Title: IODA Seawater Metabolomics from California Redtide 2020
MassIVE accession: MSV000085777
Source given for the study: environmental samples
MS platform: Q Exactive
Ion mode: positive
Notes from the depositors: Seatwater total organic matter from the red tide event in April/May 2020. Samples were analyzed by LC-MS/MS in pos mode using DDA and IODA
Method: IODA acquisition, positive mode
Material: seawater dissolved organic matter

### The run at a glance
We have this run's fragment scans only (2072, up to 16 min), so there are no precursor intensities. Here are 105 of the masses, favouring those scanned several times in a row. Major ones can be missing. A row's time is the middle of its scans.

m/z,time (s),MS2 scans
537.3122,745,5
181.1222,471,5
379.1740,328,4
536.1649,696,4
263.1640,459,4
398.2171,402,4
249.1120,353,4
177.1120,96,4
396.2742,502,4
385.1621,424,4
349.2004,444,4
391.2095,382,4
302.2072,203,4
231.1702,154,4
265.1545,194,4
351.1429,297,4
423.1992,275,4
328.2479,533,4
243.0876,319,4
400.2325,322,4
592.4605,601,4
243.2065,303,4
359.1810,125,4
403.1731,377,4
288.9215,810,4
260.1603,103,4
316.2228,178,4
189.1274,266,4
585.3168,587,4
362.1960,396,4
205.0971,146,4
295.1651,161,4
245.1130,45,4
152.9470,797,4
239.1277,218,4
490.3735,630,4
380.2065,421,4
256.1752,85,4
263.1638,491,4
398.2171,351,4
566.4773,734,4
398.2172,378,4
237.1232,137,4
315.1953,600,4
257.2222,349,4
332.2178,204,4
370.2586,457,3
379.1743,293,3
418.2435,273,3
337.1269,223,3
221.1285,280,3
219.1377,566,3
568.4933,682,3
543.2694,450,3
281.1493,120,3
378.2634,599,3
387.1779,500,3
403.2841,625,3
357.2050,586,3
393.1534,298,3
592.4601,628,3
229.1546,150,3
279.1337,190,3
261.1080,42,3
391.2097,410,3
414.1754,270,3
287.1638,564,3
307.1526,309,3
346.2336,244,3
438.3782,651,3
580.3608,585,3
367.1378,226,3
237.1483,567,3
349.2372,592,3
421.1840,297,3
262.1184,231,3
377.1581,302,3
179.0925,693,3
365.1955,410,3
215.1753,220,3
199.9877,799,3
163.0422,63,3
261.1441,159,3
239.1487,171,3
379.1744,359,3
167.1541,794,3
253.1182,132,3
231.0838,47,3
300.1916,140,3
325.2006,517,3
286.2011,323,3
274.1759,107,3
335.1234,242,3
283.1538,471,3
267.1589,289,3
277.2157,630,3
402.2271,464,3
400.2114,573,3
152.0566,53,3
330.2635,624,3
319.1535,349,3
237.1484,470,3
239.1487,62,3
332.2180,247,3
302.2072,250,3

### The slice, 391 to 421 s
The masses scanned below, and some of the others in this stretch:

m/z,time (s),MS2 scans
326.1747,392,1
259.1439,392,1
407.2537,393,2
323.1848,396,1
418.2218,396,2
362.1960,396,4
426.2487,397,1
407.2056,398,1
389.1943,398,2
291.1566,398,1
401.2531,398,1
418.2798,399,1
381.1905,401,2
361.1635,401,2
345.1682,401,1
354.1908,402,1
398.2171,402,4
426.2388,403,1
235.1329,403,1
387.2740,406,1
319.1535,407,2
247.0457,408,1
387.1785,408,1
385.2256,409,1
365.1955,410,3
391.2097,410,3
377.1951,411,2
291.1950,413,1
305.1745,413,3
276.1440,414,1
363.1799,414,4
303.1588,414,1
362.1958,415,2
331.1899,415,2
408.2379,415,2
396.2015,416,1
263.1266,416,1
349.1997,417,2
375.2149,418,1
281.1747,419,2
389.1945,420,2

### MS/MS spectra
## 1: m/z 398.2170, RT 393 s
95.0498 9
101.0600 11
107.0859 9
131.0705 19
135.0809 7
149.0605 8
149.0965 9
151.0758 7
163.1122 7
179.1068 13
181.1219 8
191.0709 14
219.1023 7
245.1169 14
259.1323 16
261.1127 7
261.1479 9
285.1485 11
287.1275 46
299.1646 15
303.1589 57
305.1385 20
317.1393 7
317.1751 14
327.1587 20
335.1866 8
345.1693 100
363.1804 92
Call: C20H32NO7+; most likely C20H28O7 as [M+NH4]+. No structure assigned.
Peak assignments: 95.0498: C6H7O+ | 101.0600: C5H9O2+ | 107.0859: C8H11+ | 131.0705: C6H11O3+ | 149.0605: C9H9O2+ | 149.0965: C10H13O+ | 151.0758: C9H11O2+ | 163.1122: C11H15O+ | 179.1068: C11H15O2+ | 181.1219: C11H17O2+ | 191.0709: C11H11O3+ | 219.1023: C13H15O3+ | 261.1479: C16H21O3+ | 285.1485: C18H21O3+ | 287.1275: C17H19O4+ | 299.1646: C19H23O3+ | 303.1589: C18H23O4+ | 305.1385: C17H21O5+ | 317.1393: C18H21O5+ | 317.1751: C19H25O4+ | 327.1587: C20H23O4+ | 335.1866: C19H27O5+ | 345.1693: C20H25O5+ | 363.1804: C20H27O6+

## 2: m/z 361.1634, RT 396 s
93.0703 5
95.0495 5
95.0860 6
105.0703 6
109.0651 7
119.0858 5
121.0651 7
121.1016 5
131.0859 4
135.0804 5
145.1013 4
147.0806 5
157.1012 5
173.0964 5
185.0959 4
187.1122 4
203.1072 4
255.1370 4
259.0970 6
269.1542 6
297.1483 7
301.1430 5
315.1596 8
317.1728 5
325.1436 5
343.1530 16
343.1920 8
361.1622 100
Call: Ion formula probably C18H26NaO6+.
Peak assignments: 93.0703: C7H9+ | 95.0495: C6H7O+ | 95.0860: C7H11+ | 105.0703: C8H9+ | 109.0651: C7H9O+ | 119.0858: C9H11+ | 121.0651: C8H9O+ | 147.0806: C10H11O+ | 157.1012: C12H13+ | 173.0964: C12H13O+ | 185.0959: C13H13O+ | 187.1122: C13H15O+ | 203.1072: C13H15O2+ | 259.0970: C15H15O4+ | 269.1542: C18H21O2+ | 301.1430: C18H21O4+ | 317.1728: C17H26NaO4+ | 343.1530: C18H24NaO5+ | 361.1622: precursor

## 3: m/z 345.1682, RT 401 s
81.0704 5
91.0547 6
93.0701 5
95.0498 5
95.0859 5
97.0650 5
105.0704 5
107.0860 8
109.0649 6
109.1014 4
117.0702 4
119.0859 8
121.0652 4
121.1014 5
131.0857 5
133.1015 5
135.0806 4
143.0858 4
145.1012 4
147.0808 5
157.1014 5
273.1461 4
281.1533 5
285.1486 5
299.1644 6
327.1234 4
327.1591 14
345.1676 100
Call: Mass differences fit H2O to 327.1591, CH2O2 to 299.1644, C2H4O2 to 285.1486, CH2O2 + H2O to 281.1533. Ranked ion formulas (unconfirmed): C20H25O5+, score 0.89. If C20H25O5+: fragment formulas: 327.1591 C20H23O4+, 299.1644 C19H23O3+, 285.1486 C18H21O3+, 281.1533 C19H21O2+, 157.1014 C12H13+, 147.0808 C10H11O+, 143.0858 C11H11+, 121.0652 C8H9O+, 119.0859 C9H11+, 117.0702 C9H9+, 109.1014 C8H13+, 109.0649 C7H9O+, 107.0860 C8H11+, 105.0704 C8H9+, 97.0650 C6H9O+, 95.0859 C7H11+, 95.0498 C6H7O+, 93.0701 C7H9+, 91.0547 C7H7+, 81.0704 C6H9+. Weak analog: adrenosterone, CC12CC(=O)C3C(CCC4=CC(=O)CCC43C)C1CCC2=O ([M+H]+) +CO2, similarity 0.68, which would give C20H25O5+.

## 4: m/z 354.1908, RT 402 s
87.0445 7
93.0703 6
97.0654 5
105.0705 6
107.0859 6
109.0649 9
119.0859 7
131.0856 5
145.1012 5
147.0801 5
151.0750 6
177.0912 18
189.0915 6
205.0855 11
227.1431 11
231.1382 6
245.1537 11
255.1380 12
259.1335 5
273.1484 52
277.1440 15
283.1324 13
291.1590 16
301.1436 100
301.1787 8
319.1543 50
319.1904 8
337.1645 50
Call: C18H28NO6+; most likely C18H24O6 as [M+NH4]+. No structure assigned.
Peak assignments: 87.0445: C4H7O2+ | 93.0703: C7H9+ | 97.0654: C6H9O+ | 105.0705: C8H9+ | 107.0859: C8H11+ | 109.0649: C7H9O+ | 119.0859: C9H11+ | 147.0801: C10H11O+ | 151.0750: C9H11O2+ | 177.0912: C11H13O2+ | 189.0915: C12H13O2+ | 205.0855: C12H13O3+ | 227.1431: C16H19O+ | 231.1382: C15H19O2+ | 245.1537: C16H21O2+ | 255.1380: C17H19O2+ | 259.1335: C16H19O3+ | 273.1484: C17H21O3+ | 277.1440: C16H21O4+ | 283.1324: C18H19O3+ | 291.1590: C17H23O4+ | 301.1436: C18H21O4+ | 319.1543: C18H23O5+ | 337.1645: C18H25O6+

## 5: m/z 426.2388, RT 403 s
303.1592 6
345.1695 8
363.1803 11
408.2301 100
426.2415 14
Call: Ion formula probably C23H37ClNO4+.
Possible structures for C23H36ClNO4 [M+H]+ (probability): CC(=CCC1CCCC2(CCCC2C(C)C=CC(O)C=C(Cl)CCO)N1)C(=O)O: 13% | none of these: 87%
Peak assignments: 408.2301: C23H35ClNO3+ | 426.2415: precursor

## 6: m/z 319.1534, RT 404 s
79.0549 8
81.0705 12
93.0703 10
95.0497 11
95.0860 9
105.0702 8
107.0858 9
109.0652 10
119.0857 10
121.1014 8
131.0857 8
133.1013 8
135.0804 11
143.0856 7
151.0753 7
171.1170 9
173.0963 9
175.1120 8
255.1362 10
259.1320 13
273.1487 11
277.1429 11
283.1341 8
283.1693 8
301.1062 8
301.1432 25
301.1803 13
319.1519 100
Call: Mass differences fit H2O to 301.1432, C2H2O to 277.1429, CH2O2 to 273.1487, C2H4O2 to 259.1320. Fragments with one fitting formula: 171.1170 C13H15+, 143.0856 C11H11+, 119.0857 C9H11+, 109.0652 C7H9O+, 107.0858 C8H11+, 105.0702 C8H9+, 95.0860 C7H11+, 95.0497 C6H7O+, 93.0703 C7H9+, 81.0705 C6H9+, 79.0549 C6H7+.

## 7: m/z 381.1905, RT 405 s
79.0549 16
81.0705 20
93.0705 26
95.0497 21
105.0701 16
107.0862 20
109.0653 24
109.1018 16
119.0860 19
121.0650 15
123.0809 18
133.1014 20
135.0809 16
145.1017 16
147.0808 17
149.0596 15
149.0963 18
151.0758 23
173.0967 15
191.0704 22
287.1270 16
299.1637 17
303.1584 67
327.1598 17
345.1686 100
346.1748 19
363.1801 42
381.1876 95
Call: Mass differences fit H2O to 363.1801, 3 H2O to 327.1598. Fragments with one fitting formula: 151.0758 C9H11O2+, 149.0963 C10H13O+, 121.0650 C8H9O+, 119.0860 C9H11+, 109.1018 C8H13+, 109.0653 C7H9O+, 107.0862 C8H11+, 105.0701 C8H9+, 95.0497 C6H7O+, 93.0705 C7H9+, 81.0705 C6H9+.

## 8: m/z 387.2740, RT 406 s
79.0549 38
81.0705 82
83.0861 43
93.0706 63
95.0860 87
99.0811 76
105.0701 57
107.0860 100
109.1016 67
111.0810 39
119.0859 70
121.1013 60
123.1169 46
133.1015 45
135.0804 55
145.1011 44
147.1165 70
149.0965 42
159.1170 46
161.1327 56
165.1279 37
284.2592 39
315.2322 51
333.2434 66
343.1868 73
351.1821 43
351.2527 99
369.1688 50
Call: C21H39O6+; most likely C21H38O6 as [M+H]+. No structure assigned.
Peak assignments: 79.0549: C6H7+ | 81.0705: C6H9+ | 83.0861: C6H11+ | 93.0706: C7H9+ | 95.0860: C7H11+ | 99.0811: C6H11O+ | 105.0701: C8H9+ | 107.0860: C8H11+ | 109.1016: C8H13+ | 111.0810: C7H11O+ | 119.0859: C9H11+ | 123.1169: C9H15+ | 147.1165: C11H15+ | 149.0965: C10H13O+ | 159.1170: C12H15+ | 161.1327: C12H17+ | 165.1279: C11H17O+ | 315.2322: C21H31O2+ | 333.2434: C21H33O3+ | 351.2527: C21H35O4+

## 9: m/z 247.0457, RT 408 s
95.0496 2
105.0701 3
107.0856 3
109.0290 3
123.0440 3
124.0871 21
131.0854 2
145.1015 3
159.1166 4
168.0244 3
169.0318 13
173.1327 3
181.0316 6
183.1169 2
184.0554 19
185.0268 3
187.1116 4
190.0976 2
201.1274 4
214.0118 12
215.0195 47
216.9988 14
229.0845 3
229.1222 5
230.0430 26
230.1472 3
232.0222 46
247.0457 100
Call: C10H15O3S2+; most likely C10H14O3S2 as [M+H]+. No structure assigned.
Possible structures for C10H14O3S2 [M+H]+ (probability): COc1cc([S+](C)[O-])c(OC)cc1SC (in silico): 16% | none of these: 84%
Peak assignments: 95.0496: C6H7O+ | 105.0701: C8H9+ | 107.0856: C8H11+ | 109.0290: C6H5O2+ | 123.0440: C7H7O2+ | 169.0318: C8H9O2S+ | 181.0316: C9H9O2S+ | 184.0554: C9H12O2S+• | 185.0268: C8H9O3S+ | 214.0118: C9H10O2S2+• | 215.0195: C9H11O2S2+ | 216.9988: C8H9O3S2+ | 230.0430: C10H14O2S2+• | 232.0222: C9H12O3S2+• | 247.0457: precursor

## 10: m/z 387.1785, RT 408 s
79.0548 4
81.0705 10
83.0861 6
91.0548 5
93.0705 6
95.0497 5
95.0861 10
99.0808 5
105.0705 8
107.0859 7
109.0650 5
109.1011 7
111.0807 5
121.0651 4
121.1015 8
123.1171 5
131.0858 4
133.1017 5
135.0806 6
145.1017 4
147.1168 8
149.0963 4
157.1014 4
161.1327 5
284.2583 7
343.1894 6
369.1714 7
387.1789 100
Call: C20H28NaO6+; most likely C20H28O6 as [M+Na]+. No structure assigned. This scan alone may not settle the call.
Peak assignments: 79.0548: C6H7+ | 81.0705: C6H9+ | 83.0861: C6H11+ | 91.0548: C7H7+ | 93.0705: C7H9+ | 95.0497: C6H7O+ | 95.0861: C7H11+ | 99.0808: C6H11O+ | 105.0705: C8H9+ | 107.0859: C8H11+ | 109.0650: C7H9O+ | 109.1011: C8H13+ | 111.0807: C7H11O+ | 121.0651: C8H9O+ | 123.1171: C9H15+ | 147.1168: C11H15+ | 149.0963: C10H13O+ | 157.1014: C12H13+ | 161.1327: C12H17+ | 343.1894: C19H28NaO4+ | 387.1789: precursor

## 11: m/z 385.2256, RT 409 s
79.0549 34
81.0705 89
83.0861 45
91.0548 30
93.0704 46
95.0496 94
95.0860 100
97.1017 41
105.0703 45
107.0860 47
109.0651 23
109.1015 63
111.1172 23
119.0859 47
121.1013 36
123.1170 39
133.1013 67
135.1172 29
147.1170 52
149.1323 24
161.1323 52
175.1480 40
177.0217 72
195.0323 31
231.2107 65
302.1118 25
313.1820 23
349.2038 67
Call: Fragments with one fitting formula: 161.1323 C12H17+, 149.1323 C11H17+, 147.1170 C11H15+, 135.1172 C10H15+, 123.1170 C9H15+, 119.0859 C9H11+, 111.1172 C8H15+, 109.1015 C8H13+, 109.0651 C7H9O+, 107.0860 C8H11+, 105.0703 C8H9+, 97.1017 C7H13+, 95.0860 C7H11+, 95.0496 C6H7O+, 93.0704 C7H9+, 91.0548 C7H7+, 83.0861 C6H11+, 81.0705 C6H9+.

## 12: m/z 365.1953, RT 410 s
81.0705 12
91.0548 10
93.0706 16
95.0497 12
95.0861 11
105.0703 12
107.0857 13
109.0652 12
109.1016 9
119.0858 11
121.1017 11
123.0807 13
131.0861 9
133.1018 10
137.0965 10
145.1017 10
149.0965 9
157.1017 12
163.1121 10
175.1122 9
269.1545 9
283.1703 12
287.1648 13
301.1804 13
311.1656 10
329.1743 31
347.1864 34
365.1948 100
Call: Comes out with scan 10, and the two masses fit one molecule, C20H28O6, as [M+Na]+ there and [M+H]+ here. The ion is then C20H29O6+.
Peak assignments: 81.0705: C6H9+ | 91.0548: C7H7+ | 93.0706: C7H9+ | 95.0497: C6H7O+ | 95.0861: C7H11+ | 105.0703: C8H9+ | 107.0857: C8H11+ | 109.0652: C7H9O+ | 109.1016: C8H13+ | 119.0858: C9H11+ | 137.0965: C9H13O+ | 149.0965: C10H13O+ | 157.1017: C12H13+ | 163.1121: C11H15O+ | 175.1122: C12H15O+ | 269.1545: C18H21O2+ | 283.1703: C19H23O2+ | 287.1648: C18H23O3+ | 301.1804: C19H25O3+ | 311.1656: C20H23O3+ | 329.1743: C20H25O4+ | 347.1864: C20H27O5+ | 365.1948: precursor

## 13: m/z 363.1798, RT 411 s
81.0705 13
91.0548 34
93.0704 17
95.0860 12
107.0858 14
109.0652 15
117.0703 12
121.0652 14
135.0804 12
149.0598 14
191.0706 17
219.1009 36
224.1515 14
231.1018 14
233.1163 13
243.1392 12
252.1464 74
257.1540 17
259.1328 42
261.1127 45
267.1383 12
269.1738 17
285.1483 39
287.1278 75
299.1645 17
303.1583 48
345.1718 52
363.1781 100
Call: Mass differences fit C2H4O2 to 303.1583, CH2O2 + H2O to 299.1645. Fragments with one fitting formula: 121.0652 C8H9O+, 117.0703 C9H9+, 109.0652 C7H9O+, 107.0858 C8H11+, 95.0860 C7H11+, 93.0704 C7H9+, 91.0548 C7H7+, 81.0705 C6H9+.

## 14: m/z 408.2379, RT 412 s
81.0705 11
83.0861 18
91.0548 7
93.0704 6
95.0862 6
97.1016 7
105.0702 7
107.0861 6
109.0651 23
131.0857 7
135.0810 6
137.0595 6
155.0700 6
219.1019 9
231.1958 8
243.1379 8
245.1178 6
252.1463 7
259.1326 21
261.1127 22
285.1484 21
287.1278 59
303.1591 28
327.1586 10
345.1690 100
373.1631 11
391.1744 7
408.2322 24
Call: Ranked ion formulas (unconfirmed): C22H34NO6+, score 0.54. If C22H34NO6+: assigned product ions: 345.1690 C20H25O5+, 327.1586 C20H23O4+, 303.1591 C18H23O4+, 261.1127 C15H17O4+, 259.1326 C16H19O3+, 245.1178 C15H17O3+, 243.1379 C16H19O2+, 231.1958 C13H27O3+, 219.1019 C13H15O3+, 155.0700 C8H11O3+, 137.0595 C8H9O2+, 109.0651 C7H9O+, 107.0861 C8H11+, 105.0702 C8H9+, 97.1016 C7H13+, 95.0862 C7H11+, 93.0704 C7H9+, 91.0548 C7H7+, 83.0861 C6H11+, 81.0705 C6H9+.

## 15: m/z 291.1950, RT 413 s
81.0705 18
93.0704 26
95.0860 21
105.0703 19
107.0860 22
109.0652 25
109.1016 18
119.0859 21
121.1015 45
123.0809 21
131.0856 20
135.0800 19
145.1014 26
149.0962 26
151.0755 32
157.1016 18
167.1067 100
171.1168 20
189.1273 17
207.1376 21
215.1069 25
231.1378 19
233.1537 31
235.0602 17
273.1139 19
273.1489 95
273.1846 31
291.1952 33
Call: C18H27O3+; most likely C18H26O3 as [M+H]+. No structure assigned. This scan alone may not settle the call.
Peak assignments: 81.0705: C6H9+ | 93.0704: C7H9+ | 95.0860: C7H11+ | 105.0703: C8H9+ | 107.0860: C8H11+ | 109.0652: C7H9O+ | 109.1016: C8H13+ | 119.0859: C9H11+ | 149.0962: C10H13O+ | 151.0755: C9H11O2+ | 157.1016: C12H13+ | 167.1067: C10H15O2+ | 171.1168: C13H15+ | 189.1273: C13H17O+ | 207.1376: C13H19O2+ | 231.1378: C15H19O2+ | 233.1537: C15H21O2+ | 273.1846: C18H25O2+ | 291.1952: precursor

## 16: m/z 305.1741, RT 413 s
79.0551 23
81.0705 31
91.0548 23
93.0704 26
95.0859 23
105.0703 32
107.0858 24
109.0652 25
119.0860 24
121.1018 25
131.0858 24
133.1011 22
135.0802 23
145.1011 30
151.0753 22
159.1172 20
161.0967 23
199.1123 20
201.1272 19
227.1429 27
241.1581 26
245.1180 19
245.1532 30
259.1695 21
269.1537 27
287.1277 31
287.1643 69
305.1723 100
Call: Ion formula C18H25O4+; adduct and structure open.
Peak assignments: 79.0551: C6H7+ | 81.0705: C6H9+ | 91.0548: C7H7+ | 93.0704: C7H9+ | 95.0859: C7H11+ | 105.0703: C8H9+ | 107.0858: C8H11+ | 109.0652: C7H9O+ | 119.0860: C9H11+ | 151.0753: C9H11O2+ | 159.1172: C12H15+ | 161.0967: C11H13O+ | 199.1123: C14H15O+ | 201.1272: C14H17O+ | 227.1429: C16H19O+ | 241.1581: C17H21O+ | 245.1180: C15H17O3+ | 245.1532: C16H21O2+ | 259.1695: C17H23O2+ | 269.1537: C18H21O2+ | 287.1643: C18H23O3+ | 305.1723: precursor

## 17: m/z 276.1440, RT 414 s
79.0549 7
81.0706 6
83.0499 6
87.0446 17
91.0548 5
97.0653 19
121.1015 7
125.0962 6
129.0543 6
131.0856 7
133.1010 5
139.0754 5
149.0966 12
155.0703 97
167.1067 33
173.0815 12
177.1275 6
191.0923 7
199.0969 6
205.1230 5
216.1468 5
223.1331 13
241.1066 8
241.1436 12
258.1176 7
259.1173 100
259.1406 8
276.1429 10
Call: Ion formula C12H22NO6+; adduct and structure open.
Peak assignments: 79.0549: C6H7+ | 81.0706: C6H9+ | 83.0499: C5H7O+ | 87.0446: C4H7O2+ | 91.0548: C7H7+ | 97.0653: C6H9O+ | 125.0962: C8H13O+ | 129.0543: C6H9O3+ | 139.0754: C8H11O2+ | 149.0966: C10H13O+ | 155.0703: C8H11O3+ | 167.1067: C10H15O2+ | 173.0815: C8H13O4+ | 191.0923: C8H15O5+ | 199.0969: C10H15O4+ | 241.1066: C12H17O5+ | 259.1173: C12H19O6+ | 276.1429: precursor

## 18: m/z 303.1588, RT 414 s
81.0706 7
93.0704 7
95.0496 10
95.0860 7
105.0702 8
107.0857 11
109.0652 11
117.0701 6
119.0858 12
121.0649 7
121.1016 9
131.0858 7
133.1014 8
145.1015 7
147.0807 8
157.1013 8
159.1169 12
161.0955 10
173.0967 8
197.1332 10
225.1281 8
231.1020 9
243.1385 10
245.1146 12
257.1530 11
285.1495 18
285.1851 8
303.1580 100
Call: Ion formula C18H23O4+; adduct and structure open.
Peak assignments: 81.0706: C6H9+ | 93.0704: C7H9+ | 95.0496: C6H7O+ | 95.0860: C7H11+ | 105.0702: C8H9+ | 107.0857: C8H11+ | 109.0652: C7H9O+ | 117.0701: C9H9+ | 119.0858: C9H11+ | 121.0649: C8H9O+ | 147.0807: C10H11O+ | 157.1013: C12H13+ | 159.1169: C12H15+ | 161.0955: C11H13O+ | 173.0967: C12H13O+ | 197.1332: C15H17+ | 225.1281: C16H17O+ | 231.1020: C14H15O3+ | 243.1385: C16H19O2+ | 257.1530: C17H21O2+ | 285.1495: C18H21O3+ | 303.1580: precursor

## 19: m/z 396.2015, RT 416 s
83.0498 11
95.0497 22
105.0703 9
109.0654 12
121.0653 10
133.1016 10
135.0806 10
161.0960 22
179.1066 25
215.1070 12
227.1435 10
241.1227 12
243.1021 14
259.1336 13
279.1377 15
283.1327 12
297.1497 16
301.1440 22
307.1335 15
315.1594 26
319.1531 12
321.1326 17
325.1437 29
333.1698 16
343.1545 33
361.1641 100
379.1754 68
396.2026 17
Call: C20H30NO7+; most likely C20H26O7 as [M+NH4]+. No structure assigned.
Peak assignments: 83.0498: C5H7O+ | 95.0497: C6H7O+ | 105.0703: C8H9+ | 109.0654: C7H9O+ | 121.0653: C8H9O+ | 161.0960: C11H13O+ | 179.1066: C11H15O2+ | 215.1070: C14H15O2+ | 227.1435: C16H19O+ | 259.1336: C16H19O3+ | 279.1377: C19H19O2+ | 283.1327: C18H19O3+ | 297.1497: C19H21O3+ | 301.1440: C18H21O4+ | 307.1335: C20H19O3+ | 315.1594: C19H23O4+ | 321.1326: C17H21O6+ | 325.1437: C20H21O4+ | 333.1698: C19H25O5+ | 343.1545: C20H23O5+ | 361.1641: C20H25O6+ | 379.1754: C20H27O7+ | 396.2026: precursor

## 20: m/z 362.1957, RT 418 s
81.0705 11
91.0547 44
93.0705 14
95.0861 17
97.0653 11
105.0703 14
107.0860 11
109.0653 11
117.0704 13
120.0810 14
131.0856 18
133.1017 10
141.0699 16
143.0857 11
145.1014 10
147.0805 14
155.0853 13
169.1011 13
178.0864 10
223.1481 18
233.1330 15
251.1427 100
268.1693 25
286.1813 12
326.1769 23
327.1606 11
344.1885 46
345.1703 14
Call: Ion formula C20H28NO5+; adduct and structure open.
Peak assignments: 81.0705: C6H9+ | 91.0547: C7H7+ | 93.0705: C7H9+ | 95.0861: C7H11+ | 97.0653: C6H9O+ | 105.0703: C8H9+ | 107.0860: C8H11+ | 109.0653: C7H9O+ | 117.0704: C9H9+ | 120.0810: C8H10N+ | 141.0699: C11H9+ | 143.0857: C11H11+ | 147.0805: C10H11O+ | 155.0853: C12H11+ | 169.1011: C13H13+ | 178.0864: C10H12NO2+ | 223.1481: C17H19+ | 233.1330: C18H17+ | 251.1427: C18H19O+ | 268.1693: C18H22NO+ | 286.1813: C18H24NO2+ | 327.1606: C20H23O4+ | 345.1703: C20H25O5+

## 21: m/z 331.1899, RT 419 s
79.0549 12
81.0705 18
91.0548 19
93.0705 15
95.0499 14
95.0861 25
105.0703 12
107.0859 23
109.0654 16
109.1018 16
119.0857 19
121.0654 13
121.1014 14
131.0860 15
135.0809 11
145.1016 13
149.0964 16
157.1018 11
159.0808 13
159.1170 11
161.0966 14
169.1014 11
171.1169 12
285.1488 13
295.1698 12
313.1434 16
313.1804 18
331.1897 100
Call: Ion formula C20H27O4+; adduct and structure open.
Peak assignments: 79.0549: C6H7+ | 81.0705: C6H9+ | 91.0548: C7H7+ | 93.0705: C7H9+ | 95.0499: C6H7O+ | 95.0861: C7H11+ | 105.0703: C8H9+ | 107.0859: C8H11+ | 109.0654: C7H9O+ | 109.1018: C8H13+ | 119.0857: C9H11+ | 121.0654: C8H9O+ | 149.0964: C10H13O+ | 157.1018: C12H13+ | 159.0808: C11H11O+ | 159.1170: C12H15+ | 161.0966: C11H13O+ | 169.1014: C13H13+ | 171.1169: C13H15+ | 285.1488: C18H21O3+ | 295.1698: C20H23O2+ | 313.1804: C20H25O3+ | 331.1897: precursor

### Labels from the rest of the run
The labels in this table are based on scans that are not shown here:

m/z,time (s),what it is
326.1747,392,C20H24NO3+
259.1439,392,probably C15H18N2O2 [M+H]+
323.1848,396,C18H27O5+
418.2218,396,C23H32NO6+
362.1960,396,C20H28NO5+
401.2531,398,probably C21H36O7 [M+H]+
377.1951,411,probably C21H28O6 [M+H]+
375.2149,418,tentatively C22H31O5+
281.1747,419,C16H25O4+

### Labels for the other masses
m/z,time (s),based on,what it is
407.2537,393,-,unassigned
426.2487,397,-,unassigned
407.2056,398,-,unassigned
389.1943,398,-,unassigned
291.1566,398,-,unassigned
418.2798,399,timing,probably [M+NH4]+ of the molecule that gives 401.2531 (C21H36O7)
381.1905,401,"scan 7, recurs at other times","unassigned (perhaps background, or a peak's tail)"
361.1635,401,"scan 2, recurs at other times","tentatively C18H26NaO6+ (perhaps background, or a peak's tail)"
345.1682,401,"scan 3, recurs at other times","unassigned (perhaps background, or a peak's tail)"
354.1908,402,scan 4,probably C18H24O6 [M+NH4]+
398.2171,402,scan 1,probably C20H28O7 [M+NH4]+
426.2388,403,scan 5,tentatively C23H37ClNO4+
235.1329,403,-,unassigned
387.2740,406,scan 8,probably C21H38O6 [M+H]+
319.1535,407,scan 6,unassigned
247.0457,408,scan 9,probably C10H14O3S2 [M+H]+
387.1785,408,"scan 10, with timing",probably [M+Na]+ of the molecule that gives 365.1955 (C20H28O6)
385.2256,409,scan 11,unassigned
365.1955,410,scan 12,probably C20H28O6 [M+H]+
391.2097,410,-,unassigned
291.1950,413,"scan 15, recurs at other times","probably C18H26O3 [M+H]+ (perhaps background, or a peak's tail)"
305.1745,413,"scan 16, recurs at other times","C18H25O4+ (perhaps background, or a peak's tail)"
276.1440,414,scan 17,C12H22NO6+
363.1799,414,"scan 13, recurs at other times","unassigned (perhaps background, or a peak's tail)"
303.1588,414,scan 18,C18H23O4+
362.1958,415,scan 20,C20H28NO5+
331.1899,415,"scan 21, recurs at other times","C20H27O4+ (perhaps background, or a peak's tail)"
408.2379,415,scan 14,unassigned
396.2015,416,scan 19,probably C20H26O7 [M+NH4]+
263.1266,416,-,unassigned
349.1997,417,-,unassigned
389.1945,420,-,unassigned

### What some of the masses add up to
- At 398 s, 2 masses probably come from one molecule, C21H36O7: 401.2531 [M+H]+ and 418.2798 [M+NH4]+.
- At 410 s, 2 masses probably come from one molecule, C20H28O6: 365.1955 [M+H]+ and 387.1785 [M+Na]+.